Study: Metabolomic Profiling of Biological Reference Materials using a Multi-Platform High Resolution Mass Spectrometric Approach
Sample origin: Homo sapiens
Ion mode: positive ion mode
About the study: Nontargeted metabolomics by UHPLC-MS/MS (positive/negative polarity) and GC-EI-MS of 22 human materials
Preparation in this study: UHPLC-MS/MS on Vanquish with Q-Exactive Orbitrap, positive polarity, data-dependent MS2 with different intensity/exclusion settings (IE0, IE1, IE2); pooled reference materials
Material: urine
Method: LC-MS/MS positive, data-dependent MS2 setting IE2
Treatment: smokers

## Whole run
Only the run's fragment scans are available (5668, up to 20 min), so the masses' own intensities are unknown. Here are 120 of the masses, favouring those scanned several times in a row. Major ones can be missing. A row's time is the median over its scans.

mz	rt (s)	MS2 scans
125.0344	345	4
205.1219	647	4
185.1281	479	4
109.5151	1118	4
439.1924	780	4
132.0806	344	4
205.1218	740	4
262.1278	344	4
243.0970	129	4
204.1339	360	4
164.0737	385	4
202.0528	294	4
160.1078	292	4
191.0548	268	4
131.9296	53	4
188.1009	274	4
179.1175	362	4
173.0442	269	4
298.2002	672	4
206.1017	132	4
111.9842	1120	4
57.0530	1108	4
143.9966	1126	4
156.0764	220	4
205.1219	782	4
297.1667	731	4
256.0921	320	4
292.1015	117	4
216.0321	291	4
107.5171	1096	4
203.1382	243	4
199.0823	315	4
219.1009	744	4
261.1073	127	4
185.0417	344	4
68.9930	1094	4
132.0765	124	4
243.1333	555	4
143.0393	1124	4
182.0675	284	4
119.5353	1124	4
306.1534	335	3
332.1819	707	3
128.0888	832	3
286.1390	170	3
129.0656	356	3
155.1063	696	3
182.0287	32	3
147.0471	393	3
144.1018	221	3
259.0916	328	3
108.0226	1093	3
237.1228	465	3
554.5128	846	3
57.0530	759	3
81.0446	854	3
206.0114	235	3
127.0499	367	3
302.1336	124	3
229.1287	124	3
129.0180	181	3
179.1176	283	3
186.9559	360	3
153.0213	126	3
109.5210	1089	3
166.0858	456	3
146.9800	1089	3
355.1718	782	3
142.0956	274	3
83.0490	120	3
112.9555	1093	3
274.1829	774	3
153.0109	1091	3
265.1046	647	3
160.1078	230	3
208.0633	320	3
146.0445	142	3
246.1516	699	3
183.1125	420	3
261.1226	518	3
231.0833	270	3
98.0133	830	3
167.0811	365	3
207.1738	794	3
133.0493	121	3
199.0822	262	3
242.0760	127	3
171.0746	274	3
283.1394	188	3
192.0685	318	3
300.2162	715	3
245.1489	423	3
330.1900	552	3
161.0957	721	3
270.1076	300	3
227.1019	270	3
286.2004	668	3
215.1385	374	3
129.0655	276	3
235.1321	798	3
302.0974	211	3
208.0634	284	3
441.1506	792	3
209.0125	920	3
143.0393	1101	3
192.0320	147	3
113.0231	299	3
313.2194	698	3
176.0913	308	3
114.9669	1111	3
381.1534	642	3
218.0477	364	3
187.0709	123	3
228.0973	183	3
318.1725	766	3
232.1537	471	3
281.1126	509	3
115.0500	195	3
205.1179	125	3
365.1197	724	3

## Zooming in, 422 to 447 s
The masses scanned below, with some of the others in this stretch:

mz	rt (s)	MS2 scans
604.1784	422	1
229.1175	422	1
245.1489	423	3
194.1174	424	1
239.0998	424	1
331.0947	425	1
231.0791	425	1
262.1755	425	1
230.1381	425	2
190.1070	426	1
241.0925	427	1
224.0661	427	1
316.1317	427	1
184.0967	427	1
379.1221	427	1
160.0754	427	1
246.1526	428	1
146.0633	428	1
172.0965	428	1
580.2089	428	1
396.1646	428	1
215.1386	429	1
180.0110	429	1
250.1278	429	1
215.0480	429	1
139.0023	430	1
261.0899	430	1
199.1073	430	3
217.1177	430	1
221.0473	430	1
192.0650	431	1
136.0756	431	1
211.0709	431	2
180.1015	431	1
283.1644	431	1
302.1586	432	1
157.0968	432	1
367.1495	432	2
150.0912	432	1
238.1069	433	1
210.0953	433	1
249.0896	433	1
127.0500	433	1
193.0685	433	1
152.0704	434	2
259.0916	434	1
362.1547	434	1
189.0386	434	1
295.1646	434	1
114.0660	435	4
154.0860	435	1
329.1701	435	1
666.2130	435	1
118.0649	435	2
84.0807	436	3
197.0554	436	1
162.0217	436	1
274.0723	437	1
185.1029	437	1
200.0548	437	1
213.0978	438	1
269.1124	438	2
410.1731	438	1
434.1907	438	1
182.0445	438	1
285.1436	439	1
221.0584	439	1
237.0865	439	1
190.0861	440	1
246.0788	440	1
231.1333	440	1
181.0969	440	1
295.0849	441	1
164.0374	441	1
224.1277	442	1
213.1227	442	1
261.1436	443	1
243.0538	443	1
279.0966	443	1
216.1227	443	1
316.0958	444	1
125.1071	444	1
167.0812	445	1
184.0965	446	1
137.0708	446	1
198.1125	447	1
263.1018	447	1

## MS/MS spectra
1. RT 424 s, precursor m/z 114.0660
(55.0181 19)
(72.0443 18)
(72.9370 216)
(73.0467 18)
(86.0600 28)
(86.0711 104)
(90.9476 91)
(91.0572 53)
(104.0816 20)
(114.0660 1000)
Ion formula C4H8N3O+; adduct and structure open. Possibly formed in the source.

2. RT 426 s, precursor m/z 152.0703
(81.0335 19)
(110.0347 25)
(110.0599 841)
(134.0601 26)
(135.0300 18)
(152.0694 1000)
Ion formula C8H10NO2+; adduct and structure open. Confidence 1.00.
Assigned peaks: 152.0694 = precursor | 110.0599 = C6H8NO+ loss of C2H2O

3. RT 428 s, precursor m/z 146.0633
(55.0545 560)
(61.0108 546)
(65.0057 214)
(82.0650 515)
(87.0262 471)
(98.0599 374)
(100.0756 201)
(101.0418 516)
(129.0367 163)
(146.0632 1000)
Ion formula C6H12NOS+; adduct and structure open. Confidence 1.00. Likely class: Sulfoxides.
Assigned peaks: 146.0632 = precursor | 129.0367 = C6H9OS+ loss of NH3 | 101.0418 = C5H9S+ loss of CH3NO | 100.0756 = C5H10NO+ loss of CH2S | 98.0599 = C5H8NO+ loss of CH4S | 87.0262 = C4H7S+ loss of C2H5NO | 82.0650 = C5H8N+ loss of CH4OS | 65.0057 = CH5OS+ loss of C5H7N | 61.0108 = C2H5S+ loss of C4H7NO | 55.0545 = C4H7+ loss of C2H5NOS

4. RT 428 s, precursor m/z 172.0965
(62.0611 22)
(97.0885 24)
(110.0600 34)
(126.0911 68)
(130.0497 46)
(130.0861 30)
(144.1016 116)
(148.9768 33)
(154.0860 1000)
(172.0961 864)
Ion formula C8H14NO3+; adduct and structure open. Confidence 1.00.
Assigned peaks: 172.0961 = precursor | 154.0860 = C8H12NO2+ loss of H2O | 144.1016 = C7H14NO2+ loss of CO | 130.0497 = C5H8NO3+ loss of C3H6 | 126.0911 = C7H12NO+ loss of CH2O2

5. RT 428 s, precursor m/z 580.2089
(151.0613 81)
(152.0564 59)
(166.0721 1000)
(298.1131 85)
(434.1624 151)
By mass alone: 166.0721 C6H8N5O+, 151.0613 C6H7N4O+. Formula: undetermined. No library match.

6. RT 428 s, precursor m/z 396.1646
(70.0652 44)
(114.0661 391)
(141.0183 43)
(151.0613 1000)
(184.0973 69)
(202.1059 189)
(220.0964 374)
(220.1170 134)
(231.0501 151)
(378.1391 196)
By mass alone: 151.0613 C6H7N4O+, 114.0661 C4H8N3O+. Formula: undetermined. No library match.

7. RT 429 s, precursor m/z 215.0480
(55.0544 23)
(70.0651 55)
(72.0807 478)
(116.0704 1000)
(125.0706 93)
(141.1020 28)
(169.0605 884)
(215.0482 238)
Ion formula probably C8H11N2O3S+. This spectrum alone may not be enough to confirm it. Confidence 0.66.
Assigned peaks: 215.0482 = precursor | 169.0605 = C7H9N2O3+ loss of CH2S | 125.0706 = C6H9N2O+ loss of C2H2O2S | 116.0704 = C5H10NO2+ loss of C3HNOS | 70.0651 = C4H8N+

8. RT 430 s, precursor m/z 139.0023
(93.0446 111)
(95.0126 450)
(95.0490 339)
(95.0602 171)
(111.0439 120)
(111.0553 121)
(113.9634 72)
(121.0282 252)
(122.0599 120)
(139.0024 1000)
Ion formula C6H3O4+; adduct and structure open.

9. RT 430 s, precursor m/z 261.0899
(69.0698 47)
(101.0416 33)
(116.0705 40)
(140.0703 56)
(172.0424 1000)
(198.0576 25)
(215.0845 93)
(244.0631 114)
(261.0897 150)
Likely formula C10H16N2O4S ([M+H]+, ion C10H17N2O4S+). Confidence 0.91. Likely class: Carboxylic acids and derivatives.
Assigned peaks: 261.0897 = precursor | 244.0631 = C10H14NO4S+ loss of NH3 | 215.0845 = C9H15N2O2S+ loss of CH2O2 | 172.0424 = C7H10NO2S+ loss of C3H7NO2 | 140.0703 = C7H10NO2+ | 116.0705 = C5H10NO2+ | 69.0698 = C5H9+

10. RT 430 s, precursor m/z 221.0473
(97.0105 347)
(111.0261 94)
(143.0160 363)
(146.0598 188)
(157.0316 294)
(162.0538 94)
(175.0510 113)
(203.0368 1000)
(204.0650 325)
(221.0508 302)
Ion formula probably C8H13O5S+. Confidence 0.59.
Assigned peaks: 203.0368 = C8H11O4S+ loss of H2O | 157.0316 = C7H9O2S+ loss of CH2O2 + H2O | 143.0160 = C6H7O2S+ loss of C2H6O3 | 111.0261 = C6H7S+ | 97.0105 = C5H5S+

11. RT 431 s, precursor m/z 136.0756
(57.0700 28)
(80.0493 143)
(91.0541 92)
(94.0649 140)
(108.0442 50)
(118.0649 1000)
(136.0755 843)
Ion formula C8H10NO+; adduct and structure open. Confidence 1.00.
Assigned peaks: 136.0755 = precursor | 118.0649 = C8H8N+ loss of H2O | 108.0442 = C6H6NO+ loss of C2H4 | 94.0649 = C6H8N+ loss of C2H2O | 91.0541 = C7H7+ loss of CH3NO | 80.0493 = C5H6N+ loss of C3H4O

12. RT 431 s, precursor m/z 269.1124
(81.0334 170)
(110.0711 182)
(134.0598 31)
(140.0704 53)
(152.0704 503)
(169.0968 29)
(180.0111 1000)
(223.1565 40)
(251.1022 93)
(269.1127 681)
Ion formula C12H17N2O5+; adduct and structure open. A better scan would help confirm this.

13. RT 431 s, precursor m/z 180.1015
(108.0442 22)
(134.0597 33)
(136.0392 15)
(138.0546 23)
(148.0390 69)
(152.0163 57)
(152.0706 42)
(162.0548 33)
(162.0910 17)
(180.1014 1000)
Likely formula C10H13NO2 ([M+H]+, ion C10H14NO2+). Confidence 0.76.
Assigned peaks: 180.1014 = precursor | 162.0910 = C10H12NO+ loss of H2O | 152.0706 = C8H10NO2+ loss of C2H4 | 138.0546 = C7H8NO2+ loss of C3H6 | 136.0392 = C7H6NO2+ loss of C3H8 | 134.0597 = C8H8NO+ loss of C2H6O | 108.0442 = C6H6NO+ loss of C4H8O

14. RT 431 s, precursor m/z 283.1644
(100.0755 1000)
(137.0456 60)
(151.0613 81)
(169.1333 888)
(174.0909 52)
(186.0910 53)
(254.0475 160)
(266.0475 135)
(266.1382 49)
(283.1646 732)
Ion formula C14H23N2O4+; adduct and structure open. Confidence 0.97.
Assigned peaks: 283.1646 = precursor | 266.1382 = C14H20NO4+ loss of NH3 | 186.0910 = C12H12NO+ | 174.0909 = C11H12NO+ | 169.1333 = C9H17N2O+ | 100.0755 = C5H10NO+

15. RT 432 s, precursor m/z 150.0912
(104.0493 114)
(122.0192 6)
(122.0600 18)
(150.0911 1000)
Likely formula C9H11NO ([M+H]+, ion C9H12NO+). Confidence 0.91.
Candidates for C9H11NO [M+H]+, with the chance of each: 14% ethyl benzenecarboximidate, CCOC(=N)c1ccccc1 | 86% other
Assigned peaks: 150.0911 = precursor | 122.0600 = C7H8NO+ loss of C2H4 | 104.0493 = C7H6N+ loss of C2H6O

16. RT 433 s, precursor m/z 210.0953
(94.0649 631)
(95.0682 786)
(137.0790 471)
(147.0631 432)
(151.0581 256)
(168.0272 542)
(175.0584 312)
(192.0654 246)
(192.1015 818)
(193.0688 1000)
Ion formula C10H13N2O3+; adduct and structure open. What was isolated is the M+1 isotope of that ion.

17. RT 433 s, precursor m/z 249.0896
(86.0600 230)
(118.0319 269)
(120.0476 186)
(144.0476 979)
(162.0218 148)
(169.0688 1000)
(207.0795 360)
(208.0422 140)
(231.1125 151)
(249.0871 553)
Neutral losses: C2H2O to 207.0795, C5H7NO3 to 120.0476. By mass alone: 86.0600 C4H8NO+. Formula: undetermined. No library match.

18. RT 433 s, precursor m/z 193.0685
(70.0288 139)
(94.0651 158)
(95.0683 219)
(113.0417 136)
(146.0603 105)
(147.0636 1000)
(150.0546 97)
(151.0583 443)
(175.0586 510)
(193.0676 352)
Ion formula C10H10NO3+; adduct and structure open. What was isolated is the M+1 isotope of that ion.

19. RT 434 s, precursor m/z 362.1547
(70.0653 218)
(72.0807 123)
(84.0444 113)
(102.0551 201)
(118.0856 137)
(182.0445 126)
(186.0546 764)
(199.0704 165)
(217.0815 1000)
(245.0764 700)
Likely formula C14H23N3O8 ([M+H]+, ion C14H24N3O8+). Confidence 0.94.
Candidates for C14H23N3O8 [M+H]+, with the chance of each: 48% Asp-Glu-Val, CC(C)C(NC(=O)C(CCC(=O)O)NC(=O)C(N)CC(=O)O)C(=O)O | 52% other
Assigned peaks: 245.0764 = C9H13N2O6+ | 217.0815 = C8H13N2O5+ | 199.0704 = C8H11N2O4+ | 186.0546 = C11H8NO2+ | 182.0445 = C8H8NO4+ | 118.0856 = C5H12NO2+ | 102.0551 = C4H8NO2+ | 84.0444 = C4H6NO+ | 72.0807 = C4H10N+ | 70.0653 = C4H8N+

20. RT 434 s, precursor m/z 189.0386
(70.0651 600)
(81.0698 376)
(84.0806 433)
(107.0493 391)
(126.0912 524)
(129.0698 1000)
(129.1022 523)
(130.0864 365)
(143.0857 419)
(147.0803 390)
Ion formula probably C6H6N4NaO2+. Another ion of the same compound would help confirm this.

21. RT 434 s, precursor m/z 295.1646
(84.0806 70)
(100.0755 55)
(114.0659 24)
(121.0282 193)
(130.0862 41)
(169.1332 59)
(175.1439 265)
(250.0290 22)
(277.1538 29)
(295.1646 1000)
Likely formula C15H22N2O4 ([M+H]+, ion C15H23N2O4+). Confidence 0.94.
Assigned peaks: 295.1646 = precursor | 277.1538 = C15H21N2O3+ loss of H2O | 175.1439 = C8H19N2O2+ | 169.1332 = C9H17N2O+ | 130.0862 = C6H12NO2+ | 121.0282 = C7H5O2+ | 100.0755 = C5H10NO+ | 84.0806 = C5H10N+

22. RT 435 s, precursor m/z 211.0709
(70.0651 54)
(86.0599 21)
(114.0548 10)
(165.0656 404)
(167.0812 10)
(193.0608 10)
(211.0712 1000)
Likely formula C9H10N2O4 ([M+H]+, ion C9H11N2O4+). Confidence 0.98. Likely class: Carboxylic acids and derivatives.
Assigned peaks: 211.0712 = precursor | 165.0656 = C8H9N2O2+ loss of CH2O2 | 86.0599 = C4H8NO+ | 70.0651 = C4H8N+

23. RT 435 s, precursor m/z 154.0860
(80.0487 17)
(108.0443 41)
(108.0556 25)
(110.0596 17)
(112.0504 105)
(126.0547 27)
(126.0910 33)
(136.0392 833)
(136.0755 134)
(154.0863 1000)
Likely formula C8H11NO2 ([M+H]+, ion C8H12NO2+).

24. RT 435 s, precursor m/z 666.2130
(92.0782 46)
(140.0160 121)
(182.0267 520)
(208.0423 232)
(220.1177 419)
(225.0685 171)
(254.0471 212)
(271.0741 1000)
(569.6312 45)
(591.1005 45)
Ranked ion formulas (unconfirmed): C30H40N3O10S2+, score 0.09. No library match.

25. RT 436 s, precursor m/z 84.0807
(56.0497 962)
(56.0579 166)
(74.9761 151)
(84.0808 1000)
Likely formula C5H9N ([M+H]+, ion C5H10N+). Confidence 0.97.
Candidates for C5H9N [M+H]+, with the chance of each: 18% Pentanenitrile, CCCCC#N | 6% 2-Methylbutyronitrile, CCC(C)C#N | 3% 1-methyl-1-azaspiro[2.2]pentane, CN1CC12CC2 | 73% other
Assigned peaks: 84.0808 = precursor | 56.0497 = C3H6N+ loss of C2H4

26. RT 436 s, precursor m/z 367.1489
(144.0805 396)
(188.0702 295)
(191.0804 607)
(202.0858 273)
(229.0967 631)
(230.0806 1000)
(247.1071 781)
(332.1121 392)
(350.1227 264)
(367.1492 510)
Likely 1-beta-D-Glucopyranosyl-L-tryptophan, NC(Cc1cn(C2OC(CO)C(O)C(O)C2O)c2ccccc12)C(=O)O or a close isomer (C17H22N2O7, [M+H]+). Confidence 0.73.
Assigned peaks: 367.1492 = precursor | 350.1227 = C17H20NO7+ loss of NH3 | 332.1121 = C17H18NO6+ loss of H2O + NH3 | 247.1071 = C13H15N2O3+ | 230.0806 = C13H12NO3+ | 229.0967 = C13H13N2O2+ | 202.0858 = C12H12NO2+ | 191.0804 = C10H11N2O2+ | 188.0702 = C11H10NO2+ | 144.0805 = C10H10N+

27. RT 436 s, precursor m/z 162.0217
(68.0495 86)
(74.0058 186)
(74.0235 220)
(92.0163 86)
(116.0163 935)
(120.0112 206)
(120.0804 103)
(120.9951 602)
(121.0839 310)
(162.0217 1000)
Ion formula C5H8NO3S+; adduct and structure open. Confidence 1.00. Likely class: Carboxylic acids and derivatives.
Assigned peaks: 162.0217 = precursor | 120.9951 = C3H5O3S+ loss of C2H3N | 120.0112 = C3H6NO2S+ loss of C2H2O | 116.0163 = C4H6NOS+ loss of CH2O2 | 92.0163 = C2H6NOS+ loss of C3H2O2 | 74.0235 = C2H4NO2+ loss of C3H4OS | 74.0058 = C2H4NS+ loss of C3H4O3 | 68.0495 = C4H6N+ loss of CH2O3S

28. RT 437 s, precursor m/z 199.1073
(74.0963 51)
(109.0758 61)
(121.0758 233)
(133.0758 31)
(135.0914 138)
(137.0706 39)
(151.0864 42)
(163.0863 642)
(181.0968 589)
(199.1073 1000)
Likely formula C9H14N2O3 ([M+H]+, ion C9H15N2O3+). Confidence 0.99. Likely class: Diazines.
Candidates for C9H14N2O3 [M+H]+, with the chance of each: 26% 2-Methyl-3-(2',3',4'-trihydroxybutyl)pyrazine, Cc1nccnc1CC(O)C(O)CO | 22% 4-(6-methylpyrazin-2-yl)butane-1,2,3-triol, Cc1cncc(CC(O)C(O)CO)n1 | 52% other
Assigned peaks: 199.1073 = precursor | 181.0968 = C9H13N2O2+ loss of H2O | 163.0863 = C9H11N2O+ loss of 2 H2O | 151.0864 = C8H11N2O+ loss of CH4O2 | 137.0706 = C7H9N2O+ loss of C2H6O2 | 135.0914 = C8H11N2+ loss of CH2O2 + H2O | 133.0758 = C8H9N2+ | 121.0758 = C7H9N2+ loss of C2H6O3 | 109.0758 = C6H9N2+ loss of C3H6O3 | 74.0963 = C4H12N+

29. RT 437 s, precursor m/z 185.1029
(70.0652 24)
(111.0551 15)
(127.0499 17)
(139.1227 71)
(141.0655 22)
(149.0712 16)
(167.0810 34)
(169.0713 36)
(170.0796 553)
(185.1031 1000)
Ion formula C7H13N4O2+; adduct and structure open. Possibly formed in the source. Confidence 1.00.
Assigned peaks: 185.1031 = precursor | 170.0796 = C6H10N4O2+• | 169.0713 = C6H9N4O2+ loss of CH4 | 141.0655 = C6H9N2O2+ loss of CH4N2 | 70.0652 = C4H8N+

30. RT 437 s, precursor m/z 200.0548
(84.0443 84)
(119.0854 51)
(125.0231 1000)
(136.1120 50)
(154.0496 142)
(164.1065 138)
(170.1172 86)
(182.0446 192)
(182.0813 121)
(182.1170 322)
Likely formula C8H9NO5 ([M+H]+, ion C8H10NO5+). Confidence 0.96. Likely class: Carboxylic acids and derivatives.
Candidates for C8H9NO5 [M+H]+, with the chance of each: 32% 5-(Hydroxymethyl-2-furoyl)glycine, O=C(O)CNC(=O)c1ccc(CO)o1 | 68% other
Assigned peaks: 182.0446 = C8H8NO4+ loss of H2O | 154.0496 = C7H8NO3+ loss of CH2O2 | 125.0231 = C6H5O3+ loss of C2H5NO2 | 84.0443 = C4H6NO+

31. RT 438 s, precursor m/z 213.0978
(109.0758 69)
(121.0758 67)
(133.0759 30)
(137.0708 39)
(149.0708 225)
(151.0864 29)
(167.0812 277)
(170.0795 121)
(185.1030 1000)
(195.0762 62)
Likely formula C8H12N4O3 ([M+H]+, ion C8H13N4O3+). Confidence 0.99. Likely class: Diazines.
Candidates for C8H12N4O3 [M+H]+, with the chance of each: 44% CN(C=O)c1c(N)n(C)c(=O)n(C)c1=O | 56% other
Assigned peaks: 185.1030 = C7H13N4O2+ loss of CO | 170.0795 = C6H10N4O2+• | 121.0758 = C7H9N2+ loss of CH4N2O3 | 109.0758 = C6H9N2+

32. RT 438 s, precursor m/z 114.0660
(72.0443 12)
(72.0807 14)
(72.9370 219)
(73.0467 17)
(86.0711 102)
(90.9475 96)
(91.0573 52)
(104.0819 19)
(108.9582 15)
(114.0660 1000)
Ion formula probably C4H8N3O+. This spectrum alone may not be enough to confirm it.

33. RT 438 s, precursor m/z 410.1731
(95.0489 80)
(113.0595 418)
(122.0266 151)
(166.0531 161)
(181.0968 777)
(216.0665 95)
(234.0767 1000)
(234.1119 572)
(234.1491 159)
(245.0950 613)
By mass alone: 113.0595 C6H9O2+, 95.0489 C6H7O+. Formula: undetermined. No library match.

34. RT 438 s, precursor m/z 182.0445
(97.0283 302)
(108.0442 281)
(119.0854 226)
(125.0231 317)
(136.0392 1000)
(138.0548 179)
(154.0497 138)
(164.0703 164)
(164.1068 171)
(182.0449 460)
Ion formula C8H8NO4+; adduct and structure open. Confidence 0.99.
Assigned peaks: 182.0449 = precursor | 154.0497 = C7H8NO3+ loss of CO | 138.0548 = C7H8NO2+ loss of CO2 | 136.0392 = C7H6NO2+ loss of CH2O2 | 125.0231 = C6H5O3+ loss of C2H3NO | 108.0442 = C6H6NO+ loss of C2H2O3 | 97.0283 = C5H5O2+ loss of C3H3NO2

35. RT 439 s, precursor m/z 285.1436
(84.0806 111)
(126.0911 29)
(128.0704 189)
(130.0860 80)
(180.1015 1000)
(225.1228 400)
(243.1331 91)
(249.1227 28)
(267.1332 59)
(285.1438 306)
Ion formula C13H21N2O5+; adduct and structure open. Confidence 1.00. Likely class: Carboxylic acids and derivatives.
Assigned peaks: 285.1438 = precursor | 267.1332 = C13H19N2O4+ loss of H2O | 243.1331 = C11H19N2O4+ loss of C2H2O | 225.1228 = C11H17N2O3+ loss of C2H4O2 | 180.1015 = C10H14NO2+ | 130.0860 = C6H12NO2+ | 128.0704 = C6H10NO2+ | 84.0806 = C5H10N+

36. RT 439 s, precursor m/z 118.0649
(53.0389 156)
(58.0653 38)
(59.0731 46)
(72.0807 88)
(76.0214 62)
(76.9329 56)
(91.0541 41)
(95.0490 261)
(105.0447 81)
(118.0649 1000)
Ion formula C8H8N+; adduct and structure open.

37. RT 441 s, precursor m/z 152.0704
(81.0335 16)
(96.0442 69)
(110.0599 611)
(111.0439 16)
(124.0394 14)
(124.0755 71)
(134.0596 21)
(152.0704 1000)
Ion formula C8H10NO2+; adduct and structure open. Confidence 1.00.
Assigned peaks: 152.0704 = precursor | 124.0755 = C7H10NO+ loss of CO | 110.0599 = C6H8NO+ loss of C2H2O | 96.0442 = C5H6NO+ loss of C3H4O

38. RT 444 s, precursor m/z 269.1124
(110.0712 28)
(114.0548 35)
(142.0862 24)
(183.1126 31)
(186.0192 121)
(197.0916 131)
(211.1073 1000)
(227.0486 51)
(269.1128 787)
Likely formula C12H16N2O5 ([M+H]+, ion C12H17N2O5+). Confidence 0.88.
Assigned peaks: 269.1128 = precursor | 211.1073 = C10H15N2O3+ loss of C2H2O2 | 197.0916 = C9H13N2O3+ loss of C3H4O2

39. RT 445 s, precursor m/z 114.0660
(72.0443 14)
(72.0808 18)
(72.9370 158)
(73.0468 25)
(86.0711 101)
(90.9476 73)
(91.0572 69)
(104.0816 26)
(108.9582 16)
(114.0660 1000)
Ion formula probably C4H8N3O+. Possibly formed in the source.

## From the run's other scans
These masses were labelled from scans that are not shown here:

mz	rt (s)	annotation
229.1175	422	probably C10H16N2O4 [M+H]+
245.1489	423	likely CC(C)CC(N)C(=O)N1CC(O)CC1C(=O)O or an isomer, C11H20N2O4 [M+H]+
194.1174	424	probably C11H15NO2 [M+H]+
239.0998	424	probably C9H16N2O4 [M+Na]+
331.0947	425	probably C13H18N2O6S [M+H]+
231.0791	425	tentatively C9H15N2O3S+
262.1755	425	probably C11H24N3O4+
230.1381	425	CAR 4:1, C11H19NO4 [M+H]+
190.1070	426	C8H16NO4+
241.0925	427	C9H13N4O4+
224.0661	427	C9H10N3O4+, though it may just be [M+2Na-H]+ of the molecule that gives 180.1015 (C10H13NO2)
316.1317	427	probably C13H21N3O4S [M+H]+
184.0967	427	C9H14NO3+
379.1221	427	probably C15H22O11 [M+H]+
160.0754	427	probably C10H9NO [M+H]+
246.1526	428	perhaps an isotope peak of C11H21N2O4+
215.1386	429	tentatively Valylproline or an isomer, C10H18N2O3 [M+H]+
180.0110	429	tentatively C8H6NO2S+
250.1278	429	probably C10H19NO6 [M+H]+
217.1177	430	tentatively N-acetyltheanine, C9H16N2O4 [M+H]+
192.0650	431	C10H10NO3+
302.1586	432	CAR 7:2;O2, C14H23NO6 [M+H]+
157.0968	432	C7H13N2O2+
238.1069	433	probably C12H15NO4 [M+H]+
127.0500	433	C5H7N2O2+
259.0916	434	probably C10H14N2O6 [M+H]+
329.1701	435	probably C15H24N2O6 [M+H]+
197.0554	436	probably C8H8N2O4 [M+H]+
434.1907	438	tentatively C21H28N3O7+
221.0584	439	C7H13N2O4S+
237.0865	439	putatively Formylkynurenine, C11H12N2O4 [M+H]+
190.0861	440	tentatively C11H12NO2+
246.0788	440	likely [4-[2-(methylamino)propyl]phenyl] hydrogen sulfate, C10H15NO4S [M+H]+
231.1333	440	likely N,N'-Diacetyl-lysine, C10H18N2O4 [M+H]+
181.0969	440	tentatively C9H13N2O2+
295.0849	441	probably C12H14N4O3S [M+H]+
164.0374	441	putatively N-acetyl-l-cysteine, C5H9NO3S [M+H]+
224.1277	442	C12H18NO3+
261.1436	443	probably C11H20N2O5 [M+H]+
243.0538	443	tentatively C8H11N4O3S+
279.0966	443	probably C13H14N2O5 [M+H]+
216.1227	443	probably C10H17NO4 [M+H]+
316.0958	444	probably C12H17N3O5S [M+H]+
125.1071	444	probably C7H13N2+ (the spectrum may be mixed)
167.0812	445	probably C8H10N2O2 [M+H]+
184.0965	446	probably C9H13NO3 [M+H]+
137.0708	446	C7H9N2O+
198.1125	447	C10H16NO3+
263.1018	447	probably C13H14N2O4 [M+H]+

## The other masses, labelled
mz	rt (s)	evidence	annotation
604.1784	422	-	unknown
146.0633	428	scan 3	C6H12NOS+
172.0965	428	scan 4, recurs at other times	C8H14NO3+ (perhaps background, or a peak's tail)
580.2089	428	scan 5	unknown
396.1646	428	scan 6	unknown
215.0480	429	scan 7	tentatively C8H11N2O3S+
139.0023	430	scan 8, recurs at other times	probably C6H3O4+ (perhaps background, or a peak's tail)
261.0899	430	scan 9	probably C10H16N2O4S [M+H]+
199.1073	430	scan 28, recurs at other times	probably C9H14N2O3 [M+H]+ (perhaps background, or a peak's tail)
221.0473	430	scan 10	tentatively C8H13O5S+
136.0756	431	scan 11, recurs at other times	C8H10NO+ (perhaps background, or a peak's tail)
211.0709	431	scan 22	probably C9H10N2O4 [M+H]+
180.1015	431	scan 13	probably C10H13NO2 [M+H]+
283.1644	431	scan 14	C14H23N2O4+
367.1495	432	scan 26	likely 1-beta-D-Glucopyranosyl-L-tryptophan or an isomer, C17H22N2O7 [M+H]+
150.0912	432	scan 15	probably C9H11NO [M+H]+
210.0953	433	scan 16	perhaps an isotope peak of C10H13N2O3+
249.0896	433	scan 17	unknown
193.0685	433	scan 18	perhaps an isotope peak of C10H10NO3+
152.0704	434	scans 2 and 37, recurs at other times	C8H10NO2+ (perhaps background, or a peak's tail)
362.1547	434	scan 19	probably C14H23N3O8 [M+H]+
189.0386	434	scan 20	tentatively C6H6N4NaO2+
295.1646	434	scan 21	probably C15H22N2O4 [M+H]+
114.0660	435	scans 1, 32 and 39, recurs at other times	probably C4H8N3O+ (perhaps background, or a peak's tail)
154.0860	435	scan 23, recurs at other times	probably C8H11NO2 [M+H]+ (perhaps background, or a peak's tail)
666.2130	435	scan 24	unknown
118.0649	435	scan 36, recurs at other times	probably C8H8N+ (perhaps background, or a peak's tail)
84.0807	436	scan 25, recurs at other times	probably C5H9N [M+H]+ (perhaps background, or a peak's tail)
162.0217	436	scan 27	C5H8NO3S+
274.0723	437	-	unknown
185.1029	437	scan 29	C7H13N4O2+
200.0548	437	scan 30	probably C8H9NO5 [M+H]+
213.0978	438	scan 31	probably C8H12N4O3 [M+H]+
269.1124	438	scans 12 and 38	probably C12H16N2O5 [M+H]+
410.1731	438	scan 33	unknown
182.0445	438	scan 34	C8H8NO4+
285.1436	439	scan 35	C13H21N2O5+
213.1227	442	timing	probably [M+H-H2O]+ of the molecule that gives 231.1333 (likely N,N'-Diacetyl-lysine)

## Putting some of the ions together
- At 440 s, 2 masses probably come from one molecule, likely N,N'-Diacetyl-lysine (C10H18N2O4): 231.1333 [M+H]+ and 213.1227 [M+H-H2O]+.